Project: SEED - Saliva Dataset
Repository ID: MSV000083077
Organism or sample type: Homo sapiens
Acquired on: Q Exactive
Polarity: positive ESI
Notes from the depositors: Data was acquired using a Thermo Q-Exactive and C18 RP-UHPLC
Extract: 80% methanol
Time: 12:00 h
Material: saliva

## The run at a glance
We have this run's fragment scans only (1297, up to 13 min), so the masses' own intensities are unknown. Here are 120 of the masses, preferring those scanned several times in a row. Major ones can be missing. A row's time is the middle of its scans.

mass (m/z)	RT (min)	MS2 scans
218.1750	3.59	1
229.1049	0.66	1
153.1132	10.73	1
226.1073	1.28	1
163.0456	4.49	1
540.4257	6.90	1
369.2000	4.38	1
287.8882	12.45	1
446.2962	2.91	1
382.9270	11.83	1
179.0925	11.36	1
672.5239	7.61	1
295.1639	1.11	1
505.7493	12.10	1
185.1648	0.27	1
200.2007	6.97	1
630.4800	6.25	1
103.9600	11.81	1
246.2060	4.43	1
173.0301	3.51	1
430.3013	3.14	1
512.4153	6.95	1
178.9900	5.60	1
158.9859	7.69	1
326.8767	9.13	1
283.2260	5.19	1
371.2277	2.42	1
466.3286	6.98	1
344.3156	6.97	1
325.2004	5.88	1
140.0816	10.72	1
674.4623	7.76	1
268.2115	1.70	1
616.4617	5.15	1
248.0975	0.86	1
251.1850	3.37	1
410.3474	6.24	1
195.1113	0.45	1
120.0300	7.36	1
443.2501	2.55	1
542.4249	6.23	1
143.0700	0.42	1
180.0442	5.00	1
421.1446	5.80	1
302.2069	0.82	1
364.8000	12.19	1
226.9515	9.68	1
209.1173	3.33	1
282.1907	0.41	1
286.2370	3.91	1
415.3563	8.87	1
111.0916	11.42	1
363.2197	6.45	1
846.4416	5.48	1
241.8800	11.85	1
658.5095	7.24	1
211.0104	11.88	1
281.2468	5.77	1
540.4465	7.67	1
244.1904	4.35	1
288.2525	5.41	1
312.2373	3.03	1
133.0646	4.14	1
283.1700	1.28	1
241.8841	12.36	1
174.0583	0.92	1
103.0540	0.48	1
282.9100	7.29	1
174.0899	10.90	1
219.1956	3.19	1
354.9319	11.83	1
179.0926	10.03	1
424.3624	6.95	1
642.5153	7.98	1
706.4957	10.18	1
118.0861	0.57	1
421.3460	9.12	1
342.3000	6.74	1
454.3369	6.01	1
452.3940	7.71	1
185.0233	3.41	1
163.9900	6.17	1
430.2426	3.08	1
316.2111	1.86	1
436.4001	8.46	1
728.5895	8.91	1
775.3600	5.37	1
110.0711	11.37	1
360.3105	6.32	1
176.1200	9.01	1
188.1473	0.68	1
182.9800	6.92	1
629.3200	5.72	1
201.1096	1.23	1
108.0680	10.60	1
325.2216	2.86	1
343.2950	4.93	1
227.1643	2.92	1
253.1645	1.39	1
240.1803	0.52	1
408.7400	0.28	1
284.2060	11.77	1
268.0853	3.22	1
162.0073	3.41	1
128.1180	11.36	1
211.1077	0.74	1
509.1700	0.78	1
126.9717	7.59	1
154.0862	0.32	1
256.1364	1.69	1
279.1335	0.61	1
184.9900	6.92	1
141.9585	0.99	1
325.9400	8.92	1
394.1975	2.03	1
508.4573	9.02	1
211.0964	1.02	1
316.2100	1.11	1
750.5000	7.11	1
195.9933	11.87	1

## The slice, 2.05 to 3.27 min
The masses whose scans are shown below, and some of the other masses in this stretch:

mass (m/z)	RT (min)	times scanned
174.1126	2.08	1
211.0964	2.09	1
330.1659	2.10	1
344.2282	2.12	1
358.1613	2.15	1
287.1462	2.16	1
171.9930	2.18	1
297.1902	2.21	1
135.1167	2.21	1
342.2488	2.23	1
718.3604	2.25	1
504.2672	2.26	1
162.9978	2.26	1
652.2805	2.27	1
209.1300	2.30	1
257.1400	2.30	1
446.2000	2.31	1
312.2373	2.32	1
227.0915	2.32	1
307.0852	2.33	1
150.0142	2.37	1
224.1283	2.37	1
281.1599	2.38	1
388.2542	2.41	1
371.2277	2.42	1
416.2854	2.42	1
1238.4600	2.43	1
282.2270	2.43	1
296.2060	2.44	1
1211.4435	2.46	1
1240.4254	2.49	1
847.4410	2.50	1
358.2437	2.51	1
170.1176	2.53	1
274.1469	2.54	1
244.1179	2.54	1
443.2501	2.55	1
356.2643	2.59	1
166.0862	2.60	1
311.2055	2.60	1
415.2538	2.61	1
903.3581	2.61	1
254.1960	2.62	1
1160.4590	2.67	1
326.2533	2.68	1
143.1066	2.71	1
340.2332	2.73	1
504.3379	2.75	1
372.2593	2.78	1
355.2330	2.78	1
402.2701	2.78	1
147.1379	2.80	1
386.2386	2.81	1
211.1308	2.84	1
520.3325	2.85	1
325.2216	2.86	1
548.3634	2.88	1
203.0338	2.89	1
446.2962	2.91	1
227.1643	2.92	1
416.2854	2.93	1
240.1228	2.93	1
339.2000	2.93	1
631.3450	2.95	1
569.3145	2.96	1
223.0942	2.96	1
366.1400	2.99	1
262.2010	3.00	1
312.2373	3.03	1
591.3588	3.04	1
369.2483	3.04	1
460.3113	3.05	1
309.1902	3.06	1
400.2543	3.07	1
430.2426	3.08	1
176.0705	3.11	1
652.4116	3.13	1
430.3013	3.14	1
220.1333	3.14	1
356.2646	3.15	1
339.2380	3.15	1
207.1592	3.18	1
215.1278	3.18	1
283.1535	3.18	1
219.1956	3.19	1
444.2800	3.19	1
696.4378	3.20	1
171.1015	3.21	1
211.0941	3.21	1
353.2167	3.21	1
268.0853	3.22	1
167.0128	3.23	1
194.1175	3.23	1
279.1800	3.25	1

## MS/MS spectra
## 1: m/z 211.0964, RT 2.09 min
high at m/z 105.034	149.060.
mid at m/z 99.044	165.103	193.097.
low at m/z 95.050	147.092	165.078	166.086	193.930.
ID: Ion C11H15O4+, likely [M+H]+ of C11H14O4; structure open.
Peak formulas, by exact mass:
149.060 C9H9O2+ (C2H6O2 lost)
105.034 C7H5O+
99.044 C5H7O2+
95.050 C6H7O+
Chance of each structure for C11H14O4 [M+H]+:
2-(2-Hydroxyethoxy)ethyl benzoate, O=C(OCCOCCO)c1ccccc1, p=57%
not listed, p=43%

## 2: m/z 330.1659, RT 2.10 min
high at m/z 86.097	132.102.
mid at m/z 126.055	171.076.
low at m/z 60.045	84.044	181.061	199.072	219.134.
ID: Ion C14H24N3O6+, likely [M+H]+ of C14H23N3O6; structure open. Likely class: Carboxylic acids and derivatives.
Peak formulas, by exact mass:
219.134 C9H19N2O4+
199.072 C8H11N2O4+
181.061 C8H9N2O3+
171.076 C7H11N2O3+
132.102 C6H14NO2+
126.055 C6H8NO2+
86.097 C5H12N+
84.044 C4H6NO+
60.045 C2H6NO+
Chance of each structure for C14H23N3O6 [M+H]+:
CC(C)CC(NC(=O)C(CO)NC(=O)C1CCC(=O)N1)C(=O)O (in silico), p=7%
CCC(C)C(NC(=O)C(CO)NC(=O)C1CCC(=O)N1)C(=O)O (in silico), p=7%
not listed, p=86%

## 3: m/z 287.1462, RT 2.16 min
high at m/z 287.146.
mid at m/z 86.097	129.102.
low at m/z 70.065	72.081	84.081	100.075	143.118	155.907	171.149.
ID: Fragments with one fitting formula: 143.118 C7H15N2O+, 129.102 C6H13N2O+, 86.097 C5H12N+, 84.081 C5H10N+, 72.081 C4H10N+, 70.065 C4H8N+. Possible markers: 86.097 (leucine or isoleucine immonium), 84.081 (lysine or pipecolate immonium), 70.065 (proline immonium). Ranked ion formulas (unconfirmed): C10H19N6O4+ 0.42. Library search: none.

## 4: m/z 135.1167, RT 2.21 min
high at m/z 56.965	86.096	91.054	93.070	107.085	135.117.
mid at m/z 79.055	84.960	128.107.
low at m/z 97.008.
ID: Losses from the precursor: C2H4 to 107.085, C3H6 to 93.070, C4H8 to 79.055. Fragments with one fitting formula: 107.085 C8H11+, 93.070 C7H9+, 91.054 C7H7+, 79.055 C6H7+. Possible markers: 91.054 (benzyl or tropylium). No confident formula. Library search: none.

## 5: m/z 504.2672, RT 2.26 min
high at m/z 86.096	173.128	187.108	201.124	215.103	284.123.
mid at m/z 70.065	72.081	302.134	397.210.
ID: Ion C21H38N5O9+, likely [M+H]+ of C21H37N5O9; structure open. Likely class: Carboxylic acids and derivatives.
Peak formulas, by exact mass:
302.134 C12H20N3O6+
284.123 C12H18N3O5+
215.103 C9H15N2O4+
201.124 C9H17N2O3+
187.108 C8H15N2O3+
173.128 C8H17N2O2+
86.096 C5H12N+
72.081 C4H10N+
70.065 C4H8N+

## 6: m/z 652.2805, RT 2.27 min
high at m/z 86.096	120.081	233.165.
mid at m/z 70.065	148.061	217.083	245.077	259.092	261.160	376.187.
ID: Ion C29H42N5O12+, likely [M+H]+ of C29H41N5O12; structure open.
Peak formulas, by exact mass:
376.187 C19H26N3O5+
261.160 C15H21N2O2+
259.092 C10H15N2O6+
245.077 C9H13N2O6+
233.165 C14H21N2O+
217.083 C8H13N2O5+
148.061 C5H10NO4+
120.081 C8H10N+
86.096 C5H12N+
70.065 C4H8N+
Chance of each structure for C29H41N5O12 [M+H]+:
CCC(C)C(NC(=O)C(N)Cc1ccccc1)C(=O)NC(CC(=O)O)C(=O)NC(CCC(=O)O)C(=O)NC(CCC(=O)O)C(=O)O (in silico), p=15%
CC(C)CC(NC(=O)C(N)Cc1ccccc1)C(=O)NC(CC(=O)O)C(=O)NC(CCC(=O)O)C(=O)NC(CCC(=O)O)C(=O)O (in silico), p=6%
not listed, p=79%

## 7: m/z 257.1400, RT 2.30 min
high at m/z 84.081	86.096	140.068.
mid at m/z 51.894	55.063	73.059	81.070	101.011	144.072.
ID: Fragments with one fitting formula: 86.096 C5H12N+, 84.081 C5H10N+, 81.070 C6H9+. Possible markers: 86.096 (leucine or isoleucine immonium), 84.081 (lysine or pipecolate immonium). No confident formula. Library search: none.

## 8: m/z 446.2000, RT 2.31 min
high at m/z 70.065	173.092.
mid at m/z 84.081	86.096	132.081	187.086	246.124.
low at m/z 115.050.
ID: Fragments with one fitting formula: 173.092 C7H13N2O3+, 132.081 C9H10N+, 86.096 C5H12N+, 84.081 C5H10N+, 70.065 C4H8N+. Possible markers: 70.065 (proline immonium). No confident formula. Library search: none.

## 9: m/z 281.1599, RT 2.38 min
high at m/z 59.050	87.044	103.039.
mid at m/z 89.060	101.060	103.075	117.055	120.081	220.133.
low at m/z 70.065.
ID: Fragments with one fitting formula: 120.081 C8H10N+, 117.055 C5H9O3+, 103.075 C5H11O2+, 103.039 C4H7O3+, 101.060 C5H9O2+, 89.060 C4H9O2+, 87.044 C4H7O2+, 70.065 C4H8N+, 59.050 C3H7O+. Possible markers: 89.060 (polyethylene glycol unit). Ranked ion formulas (unconfirmed): C12H25O7+ 0.21; C13H21N4O3+ 0.12. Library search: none.

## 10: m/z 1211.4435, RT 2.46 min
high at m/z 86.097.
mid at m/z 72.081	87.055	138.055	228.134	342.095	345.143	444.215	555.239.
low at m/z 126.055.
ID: Fragments with one fitting formula: 138.055 C7H8NO2+, 126.055 C6H8NO2+, 87.055 C3H7N2O+, 86.097 C5H12N+, 72.081 C4H10N+. Possible markers: 86.097 (leucine or isoleucine immonium). No confident formula. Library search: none.

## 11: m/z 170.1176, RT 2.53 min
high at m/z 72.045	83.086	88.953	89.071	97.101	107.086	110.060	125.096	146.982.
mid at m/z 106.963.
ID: The ion is C9H16NO2+.
Peak formulas, by exact mass:
125.096 C8H13O+ (CH3NO lost)
110.060 C6H8NO+ (C3H8O lost)
107.086 C8H11+ (CH5NO2 lost)
97.101 C7H13+ (C2H3NO2 lost)
83.086 C6H11+ (C3H5NO2 lost)
72.045 C3H6NO+ (C6H10O lost)

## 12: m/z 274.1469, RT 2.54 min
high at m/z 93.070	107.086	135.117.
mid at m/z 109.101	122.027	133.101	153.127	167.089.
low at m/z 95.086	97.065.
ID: The ion is C13H24NO3S+.
Peak formulas, by exact mass:
167.089 C10H15S+
153.127 C10H17O+
135.117 C10H15+
133.101 C10H13+
122.027 C3H8NO2S+
109.101 C8H13+
107.086 C8H11+
97.065 C6H9O+
95.086 C7H11+
93.070 C7H9+

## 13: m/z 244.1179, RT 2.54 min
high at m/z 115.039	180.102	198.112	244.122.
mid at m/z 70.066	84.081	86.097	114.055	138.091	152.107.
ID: Ion C11H18NO5+, likely [M+H]+ of C11H17NO5; structure open.
Peak formulas, by exact mass:
198.112 C10H16NO3+ (CH2O2 lost)
180.102 C10H14NO2+ (CH2O2 + H2O lost)
152.107 C9H14NO+ (C2H4O4 lost)
138.091 C8H12NO+
115.039 C5H7O3+
114.055 C5H8NO2+
86.097 C5H12N+
84.081 C5H10N+
70.066 C4H8N+
Chance of each structure for C11H17NO5 [M+H]+:
1-(4-carboxybutanoylamino)cyclopentane-1-carboxylic acid, O=C(O)CCCC(=O)NC1(C(=O)O)CCCC1, p=28%
not listed, p=72%

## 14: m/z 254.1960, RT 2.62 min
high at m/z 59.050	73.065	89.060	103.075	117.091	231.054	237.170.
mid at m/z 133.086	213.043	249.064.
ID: Ion C11H28NO5+, likely [M+NH4]+ of C11H24O5; structure open.
Peak formulas, by exact mass:
237.170 C11H25O5+ (NH3 lost)
133.086 C6H13O3+
117.091 C6H13O2+
103.075 C5H11O2+
89.060 C4H9O2+
73.065 C4H9O+
59.050 C3H7O+

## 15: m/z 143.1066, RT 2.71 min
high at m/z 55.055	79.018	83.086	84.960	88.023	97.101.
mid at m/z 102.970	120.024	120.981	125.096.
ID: Ion C8H15O2+, likely [M+H]+ of C8H14O2; structure open. Much of the strong signal is not assigned to this ion.

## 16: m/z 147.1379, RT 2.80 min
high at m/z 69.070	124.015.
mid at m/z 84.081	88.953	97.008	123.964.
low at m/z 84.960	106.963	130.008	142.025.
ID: No confident formula. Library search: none.

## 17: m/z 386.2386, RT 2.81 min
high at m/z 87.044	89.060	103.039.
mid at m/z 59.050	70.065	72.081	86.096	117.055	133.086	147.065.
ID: Ion C16H36NO9+, likely [M+NH4]+ of C16H32O9; structure open.
Peak formulas, by exact mass:
147.065 C6H11O4+
133.086 C6H13O3+
117.055 C5H9O3+
103.039 C4H7O3+
89.060 C4H9O2+
87.044 C4H7O2+
59.050 C3H7O+
Chance of each structure for C16H32O9 [M+NH4]+:
COCCOCCOCCOCCOCCOCCOCC(=O)OC, p=50%
COCCOCCOCCOCCOCCOCCOCCC(=O)O, p=8%
not listed, p=42%

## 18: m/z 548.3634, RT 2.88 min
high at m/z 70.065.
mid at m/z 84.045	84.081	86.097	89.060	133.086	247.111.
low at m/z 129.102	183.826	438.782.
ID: The ion is C24H54NO12+. Likely class: Organooxygen compounds. A better scan would help confirm this.
Peak formulas, by exact mass:
247.111 C18H15O+
133.086 C6H13O3+
89.060 C4H9O2+

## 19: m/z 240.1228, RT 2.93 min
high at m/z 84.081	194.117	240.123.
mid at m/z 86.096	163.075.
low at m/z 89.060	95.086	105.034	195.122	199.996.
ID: Ion C12H18NO4+, likely [M+H]+ of C12H17NO4; structure open.
Peak formulas, by exact mass:
240.123 C12H18NO4+ (precursor)
194.117 C11H16NO2+ (CH2O2 lost)
163.075 C10H11O2+ (C2H7NO2 lost)
105.034 C7H5O+
95.086 C7H11+
89.060 C4H9O2+
86.096 C5H12N+
84.081 C5H10N+

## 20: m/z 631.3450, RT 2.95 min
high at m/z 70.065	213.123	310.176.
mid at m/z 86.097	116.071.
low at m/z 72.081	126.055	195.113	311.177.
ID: The ion is C31H47N6O8+. Likely class: Polypeptides.
Peak formulas, by exact mass:
310.176 C15H24N3O4+
213.123 C10H17N2O3+
195.113 C10H15N2O2+
126.055 C6H8NO2+
116.071 C5H10NO2+
86.097 C5H12N+
72.081 C4H10N+
70.065 C4H8N+

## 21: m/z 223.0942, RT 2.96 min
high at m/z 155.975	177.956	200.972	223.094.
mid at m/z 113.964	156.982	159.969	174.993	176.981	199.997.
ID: Ion formula probably C10H16NaO4+. This ion alone may not settle the call. Much of the strong signal is not assigned to this ion.

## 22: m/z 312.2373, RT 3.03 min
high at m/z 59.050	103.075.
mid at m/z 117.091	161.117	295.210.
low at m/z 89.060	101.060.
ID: Ion C14H34NO6+, likely [M+NH4]+ of C14H30O6; structure open. Likely class: Organooxygen compounds.
Peak formulas, by exact mass:
295.210 C14H31O6+ (NH3 lost)
161.117 C8H17O3+
117.091 C6H13O2+
103.075 C5H11O2+
101.060 C5H9O2+
89.060 C4H9O2+
59.050 C3H7O+
Chance of each structure for C14H30O6 [M+NH4]+:
COCCOCCCOCCCOCCOCCOC (in silico), p=20%
not listed, p=80%

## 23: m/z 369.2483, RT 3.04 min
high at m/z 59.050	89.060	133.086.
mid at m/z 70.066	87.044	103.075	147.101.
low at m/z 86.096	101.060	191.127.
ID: Ion C17H37O8+, likely [M+H]+ of C17H36O8; structure open. Likely class: Organooxygen compounds.
Peak formulas, by exact mass:
191.127 C9H19O4+
147.101 C7H15O3+
133.086 C6H13O3+
103.075 C5H11O2+
101.060 C5H9O2+
89.060 C4H9O2+
87.044 C4H7O2+
59.050 C3H7O+

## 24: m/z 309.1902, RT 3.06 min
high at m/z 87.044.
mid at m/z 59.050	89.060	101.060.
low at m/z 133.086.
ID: Ion formula probably C14H29O7+. This ion alone may not settle the call.
Peak formulas, by exact mass:
133.086 C6H13O3+
101.060 C5H9O2+
89.060 C4H9O2+
87.044 C4H7O2+
59.050 C3H7O+

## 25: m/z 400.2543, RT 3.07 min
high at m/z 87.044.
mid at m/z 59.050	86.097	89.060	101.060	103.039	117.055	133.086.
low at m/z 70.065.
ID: Ion C17H38NO9+, likely [M+NH4]+ of C17H34O9; structure open.
Peak formulas, by exact mass:
133.086 C6H13O3+
117.055 C5H9O3+
103.039 C4H7O3+
101.060 C5H9O2+
89.060 C4H9O2+
87.044 C4H7O2+
59.050 C3H7O+
Chance of each structure for C17H34O9 [M+NH4]+:
COCCOCCOCCOCCOCCOCCOCCC(=O)OC, p=16%
CCOC(=O)CCOCCOCCOCCOCCOCCOCCO, p=12%
not listed, p=72%

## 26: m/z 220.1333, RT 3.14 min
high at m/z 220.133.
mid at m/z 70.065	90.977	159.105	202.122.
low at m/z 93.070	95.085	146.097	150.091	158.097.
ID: The ion is C13H18NO2+.
Peak formulas, by exact mass:
220.133 C13H18NO2+ (precursor)
202.122 C13H16NO+ (H2O lost)
159.105 C11H13N+•
158.097 C11H12N+ (C2H6O2 lost)
150.091 C9H12NO+ (C4H6O lost)
146.097 C10H12N+ (C3H6O2 lost)
95.085 C7H11+
93.070 C7H9+
70.065 C4H8N+

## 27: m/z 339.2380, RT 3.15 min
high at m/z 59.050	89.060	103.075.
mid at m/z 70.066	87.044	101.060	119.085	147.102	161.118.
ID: Ion C16H35O7+, likely [M+H]+ of C16H34O7; structure open.
Peak formulas, by exact mass:
161.118 C8H17O3+
147.102 C7H15O3+
119.085 C9H11+
103.075 C5H11O2+
101.060 C5H9O2+
89.060 C4H9O2+
87.044 C4H7O2+
59.050 C3H7O+

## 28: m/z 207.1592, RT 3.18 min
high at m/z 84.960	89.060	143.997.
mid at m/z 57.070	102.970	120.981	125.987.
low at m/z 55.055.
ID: The ion is C10H23O4+. A better scan would help confirm this. Much of the strong signal is not assigned to this ion.

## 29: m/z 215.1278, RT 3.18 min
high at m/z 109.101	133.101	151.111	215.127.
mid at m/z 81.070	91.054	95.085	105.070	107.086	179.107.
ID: A weak lead: FA 11:2;O2, C11H18O4, [M+H]+.
Peak formulas, by exact mass:
215.127 C11H19O4+ (precursor)
179.107 C11H15O2+ (2 H2O lost)
151.111 C10H15O+ (CH2O2 + H2O lost)
133.101 C10H13+
109.101 C8H13+
107.086 C8H11+
105.070 C8H9+
95.085 C7H11+
91.054 C7H7+
81.070 C6H9+

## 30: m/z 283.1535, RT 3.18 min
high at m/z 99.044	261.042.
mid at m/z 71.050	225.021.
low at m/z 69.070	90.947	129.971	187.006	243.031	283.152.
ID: Ion formula probably C15H23O5+. This ion alone may not settle the call. Much of the strong signal is not assigned to this ion.

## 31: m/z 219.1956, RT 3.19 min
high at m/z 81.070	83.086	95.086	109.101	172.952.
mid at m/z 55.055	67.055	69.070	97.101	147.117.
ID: Ion C12H27O3+, likely [M+H]+ of C12H26O3; structure open.
Peak formulas, by exact mass:
109.101 C8H13+
97.101 C7H13+
95.086 C7H11+
83.086 C6H11+
81.070 C6H9+
69.070 C5H9+
67.055 C5H7+
55.055 C4H7+

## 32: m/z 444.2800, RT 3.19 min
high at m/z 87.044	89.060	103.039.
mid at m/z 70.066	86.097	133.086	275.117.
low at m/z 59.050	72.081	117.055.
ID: The ion is C19H42NO10+.
Peak formulas, by exact mass:
133.086 C6H13O3+
117.055 C5H9O3+
103.039 C4H7O3+
89.060 C4H9O2+
87.044 C4H7O2+
59.050 C3H7O+

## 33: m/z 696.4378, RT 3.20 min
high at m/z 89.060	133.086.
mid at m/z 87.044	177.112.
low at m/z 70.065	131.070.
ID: Likely HO-PEG15-OH, OCCOCCOCCOCCOCCOCCOCCOCCOCCOCCOCCOCCOCCOCCOCCO (C30H62O16, [M+NH4]+).
Peak formulas, by exact mass:
177.112 C8H17O4+ (piece *CCOCCOCCOCCO)
133.086 C6H13O3+ (piece *CCOCCOCCO)
131.070 C6H11O3+
89.060 C4H9O2+ (piece *CCOCCO)
87.044 C4H7O2+
Chance of each structure for C30H62O16 [M+NH4]+:
HO-PEG15-OH, OCCOCCOCCOCCOCCOCCOCCOCCOCCOCCOCCOCCOCCOCCOCCO, p=89%
not listed, p=11%

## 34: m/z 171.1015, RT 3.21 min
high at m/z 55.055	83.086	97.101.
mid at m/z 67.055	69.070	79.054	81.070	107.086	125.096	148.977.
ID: The ion is C9H15O3+.
Peak formulas, by exact mass:
125.096 C8H13O+ (CH2O2 lost)
107.086 C8H11+ (CH2O2 + H2O lost)
97.101 C7H13+ (C2H2O3 lost)
83.086 C6H11+ (C3H4O3 lost)
81.070 C6H9+ (C3H6O3 lost)
79.054 C6H7+ (C3H8O3 lost)
69.070 C5H9+
67.055 C5H7+
55.055 C4H7+

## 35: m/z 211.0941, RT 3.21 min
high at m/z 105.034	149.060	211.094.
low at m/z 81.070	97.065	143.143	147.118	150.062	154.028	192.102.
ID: The ion is C9H16NaO4+. This ion alone may not settle the call.

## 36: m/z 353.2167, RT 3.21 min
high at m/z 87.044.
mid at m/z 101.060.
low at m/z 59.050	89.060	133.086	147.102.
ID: Ion C16H33O8+, likely [M+H]+ of C16H32O8; structure open.
Peak formulas, by exact mass:
147.102 C7H15O3+
133.086 C6H13O3+
101.060 C5H9O2+
89.060 C4H9O2+
87.044 C4H7O2+
59.050 C3H7O+
Chance of each structure for C16H32O8 [M+H]+:
CCOCCOCCOCCOCCOCCOCCOC(C)=O, p=12%
CCOCCOCCOCCOCCOCCOCCC(=O)OC, p=6%
1,4,7,10,13,16,19,22-octaoxacyclotetracosane, C1COCCOCCOCCOCCOCCOCCOCCO1, p=6%
CCOC(=O)CCOCCOCCOCCOCCOCCOC, p=4%
not listed, p=72%

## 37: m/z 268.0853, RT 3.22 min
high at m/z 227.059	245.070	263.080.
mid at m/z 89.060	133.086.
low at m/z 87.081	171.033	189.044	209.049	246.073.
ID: Fragments with one fitting formula: 133.086 C6H13O3+, 89.060 C4H9O2+, 87.081 C5H11O+. No confident formula. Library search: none.

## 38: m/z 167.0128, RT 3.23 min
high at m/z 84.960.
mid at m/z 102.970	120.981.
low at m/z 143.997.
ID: Likely inorganic or metal-containing ion.

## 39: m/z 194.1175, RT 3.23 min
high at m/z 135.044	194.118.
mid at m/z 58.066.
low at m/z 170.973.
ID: Tentatively (4-carboxyphenyl)methyl-trimethylazanium, C[N+](C)(C)Cc1ccc(C(=O)O)cc1 (C11H16NO2, [M]+).
Peak formulas, by exact mass:
194.118 C11H16NO2+ (precursor)
135.044 C8H7O2+ (C3H9N lost)
58.066 C3H8N+
Chance of each structure for C11H16NO2 [M]+:
(4-carboxyphenyl)methyl-trimethylazanium, C[N+](C)(C)Cc1ccc(C(=O)O)cc1, p=57%
(3-carboxyphenyl)methyl-trimethylazanium, C[N+](C)(C)Cc1cccc(C(=O)O)c1, p=6%
not listed, p=37%

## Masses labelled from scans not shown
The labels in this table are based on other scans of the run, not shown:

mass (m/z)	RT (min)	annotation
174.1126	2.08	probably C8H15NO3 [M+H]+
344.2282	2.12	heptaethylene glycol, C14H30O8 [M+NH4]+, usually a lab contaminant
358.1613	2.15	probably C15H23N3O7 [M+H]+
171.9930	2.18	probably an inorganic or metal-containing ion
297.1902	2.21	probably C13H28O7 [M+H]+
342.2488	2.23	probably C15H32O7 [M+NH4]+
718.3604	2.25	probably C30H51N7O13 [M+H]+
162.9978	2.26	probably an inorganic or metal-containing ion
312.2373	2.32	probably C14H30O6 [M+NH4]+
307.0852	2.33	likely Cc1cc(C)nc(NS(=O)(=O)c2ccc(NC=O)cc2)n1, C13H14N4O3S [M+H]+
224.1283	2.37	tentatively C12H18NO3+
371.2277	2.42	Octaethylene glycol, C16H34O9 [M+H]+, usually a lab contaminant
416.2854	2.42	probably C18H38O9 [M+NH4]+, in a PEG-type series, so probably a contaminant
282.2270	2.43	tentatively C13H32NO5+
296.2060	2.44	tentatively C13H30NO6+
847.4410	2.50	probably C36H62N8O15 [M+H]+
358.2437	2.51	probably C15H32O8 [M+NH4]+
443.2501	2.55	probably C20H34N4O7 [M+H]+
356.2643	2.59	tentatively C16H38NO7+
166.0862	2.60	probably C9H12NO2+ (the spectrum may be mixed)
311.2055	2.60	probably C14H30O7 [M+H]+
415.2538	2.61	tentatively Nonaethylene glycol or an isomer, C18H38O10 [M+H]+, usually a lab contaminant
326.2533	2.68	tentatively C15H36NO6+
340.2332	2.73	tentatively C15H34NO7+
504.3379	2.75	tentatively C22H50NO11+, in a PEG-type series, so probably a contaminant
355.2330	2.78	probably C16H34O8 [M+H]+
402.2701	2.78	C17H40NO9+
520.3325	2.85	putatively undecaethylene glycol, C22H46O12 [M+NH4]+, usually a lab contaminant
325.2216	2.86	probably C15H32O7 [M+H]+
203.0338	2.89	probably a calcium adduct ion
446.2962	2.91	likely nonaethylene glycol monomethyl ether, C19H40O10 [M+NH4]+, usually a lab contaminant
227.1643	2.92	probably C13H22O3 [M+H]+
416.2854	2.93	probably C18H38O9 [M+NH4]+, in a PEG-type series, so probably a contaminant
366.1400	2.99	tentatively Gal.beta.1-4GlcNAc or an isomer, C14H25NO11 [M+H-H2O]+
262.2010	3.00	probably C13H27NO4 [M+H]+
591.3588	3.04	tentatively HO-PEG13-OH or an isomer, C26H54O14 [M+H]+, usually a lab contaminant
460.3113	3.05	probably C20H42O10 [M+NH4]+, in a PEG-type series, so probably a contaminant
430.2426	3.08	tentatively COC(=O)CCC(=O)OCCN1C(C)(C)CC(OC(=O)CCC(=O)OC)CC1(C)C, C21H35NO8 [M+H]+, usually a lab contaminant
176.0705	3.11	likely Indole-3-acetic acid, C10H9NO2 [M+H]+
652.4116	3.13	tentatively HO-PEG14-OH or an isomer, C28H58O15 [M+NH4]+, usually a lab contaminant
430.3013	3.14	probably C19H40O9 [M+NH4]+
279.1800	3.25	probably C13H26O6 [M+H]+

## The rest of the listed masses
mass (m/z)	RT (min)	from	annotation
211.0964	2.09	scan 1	probably C11H14O4 [M+H]+
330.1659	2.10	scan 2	probably C14H23N3O6 [M+H]+
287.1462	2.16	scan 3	unknown
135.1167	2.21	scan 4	unknown
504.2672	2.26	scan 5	probably C21H37N5O9 [M+H]+
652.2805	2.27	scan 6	probably C29H41N5O12 [M+H]+
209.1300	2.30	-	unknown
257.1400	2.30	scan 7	unknown
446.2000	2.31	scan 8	unknown
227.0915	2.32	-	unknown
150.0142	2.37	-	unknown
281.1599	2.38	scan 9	unknown
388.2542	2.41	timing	probably [M+NH4]+ of the molecule that gives 371.2277 (Octaethylene glycol), usually a lab contaminant
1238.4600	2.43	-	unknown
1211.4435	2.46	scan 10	unknown
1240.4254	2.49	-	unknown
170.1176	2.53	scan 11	C9H16NO2+
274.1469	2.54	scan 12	C13H24NO3S+
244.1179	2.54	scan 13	probably C11H17NO5 [M+H]+
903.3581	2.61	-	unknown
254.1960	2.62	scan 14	probably C11H24O5 [M+NH4]+
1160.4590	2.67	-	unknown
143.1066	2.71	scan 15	probably C8H14O2 [M+H]+ (the spectrum may be mixed)
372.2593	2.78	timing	probably [M+NH4]+ of the molecule that gives 355.2330 (C16H34O8)
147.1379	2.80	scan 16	unknown
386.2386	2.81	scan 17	probably C16H32O9 [M+NH4]+
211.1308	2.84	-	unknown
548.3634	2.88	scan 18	probably C24H54NO12+, in a PEG-type series, so probably a contaminant
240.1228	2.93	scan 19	probably C12H17NO4 [M+H]+
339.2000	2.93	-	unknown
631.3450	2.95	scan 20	C31H47N6O8+
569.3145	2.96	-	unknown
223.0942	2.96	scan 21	tentatively C10H16NaO4+ (the spectrum may be mixed)
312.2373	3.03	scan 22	probably C14H30O6 [M+NH4]+, in a PEG-type series, so probably a contaminant
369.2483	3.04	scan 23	probably C17H36O8 [M+H]+
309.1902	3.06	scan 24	tentatively C14H29O7+
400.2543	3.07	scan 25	probably C17H34O9 [M+NH4]+
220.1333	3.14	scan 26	C13H18NO2+
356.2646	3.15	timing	probably [M+NH4]+ of the molecule that gives 339.2380 (C16H34O7)
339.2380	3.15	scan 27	probably C16H34O7 [M+H]+
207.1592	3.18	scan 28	probably C10H23O4+ (the spectrum may be mixed)
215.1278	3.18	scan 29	tentatively FA 11:2;O2, C11H18O4 [M+H]+
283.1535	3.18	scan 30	tentatively C15H23O5+ (the spectrum may be mixed)
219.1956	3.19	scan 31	probably C12H26O3 [M+H]+
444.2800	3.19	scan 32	C19H42NO10+
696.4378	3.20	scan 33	likely HO-PEG15-OH, C30H62O16 [M+NH4]+, usually a lab contaminant
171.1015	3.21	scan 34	C9H15O3+
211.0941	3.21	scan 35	probably C9H16NaO4+
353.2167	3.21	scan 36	probably C16H32O8 [M+H]+
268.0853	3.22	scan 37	unknown
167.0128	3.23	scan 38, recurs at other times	probably an inorganic or metal-containing ion (perhaps background, or a peak's tail)
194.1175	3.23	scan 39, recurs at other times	tentatively (4-carboxyphenyl)methyl-trimethylazanium, C11H16NO2 [M]+, usually a lab contaminant (perhaps background, or a peak's tail)

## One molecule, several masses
- At 2.42 min, 2 masses probably come from one molecule, Octaethylene glycol (C16H34O9), usually a lab contaminant: 371.2277 [M+H]+ and 388.2542 [M+NH4]+.
- At 2.78 min, 2 masses probably come from one molecule, C16H34O8: 355.2330 [M+H]+ and 372.2593 [M+NH4]+.
- At 3.15 min, 2 masses probably come from one molecule, C16H34O7: 339.2380 [M+H]+ and 356.2646 [M+NH4]+.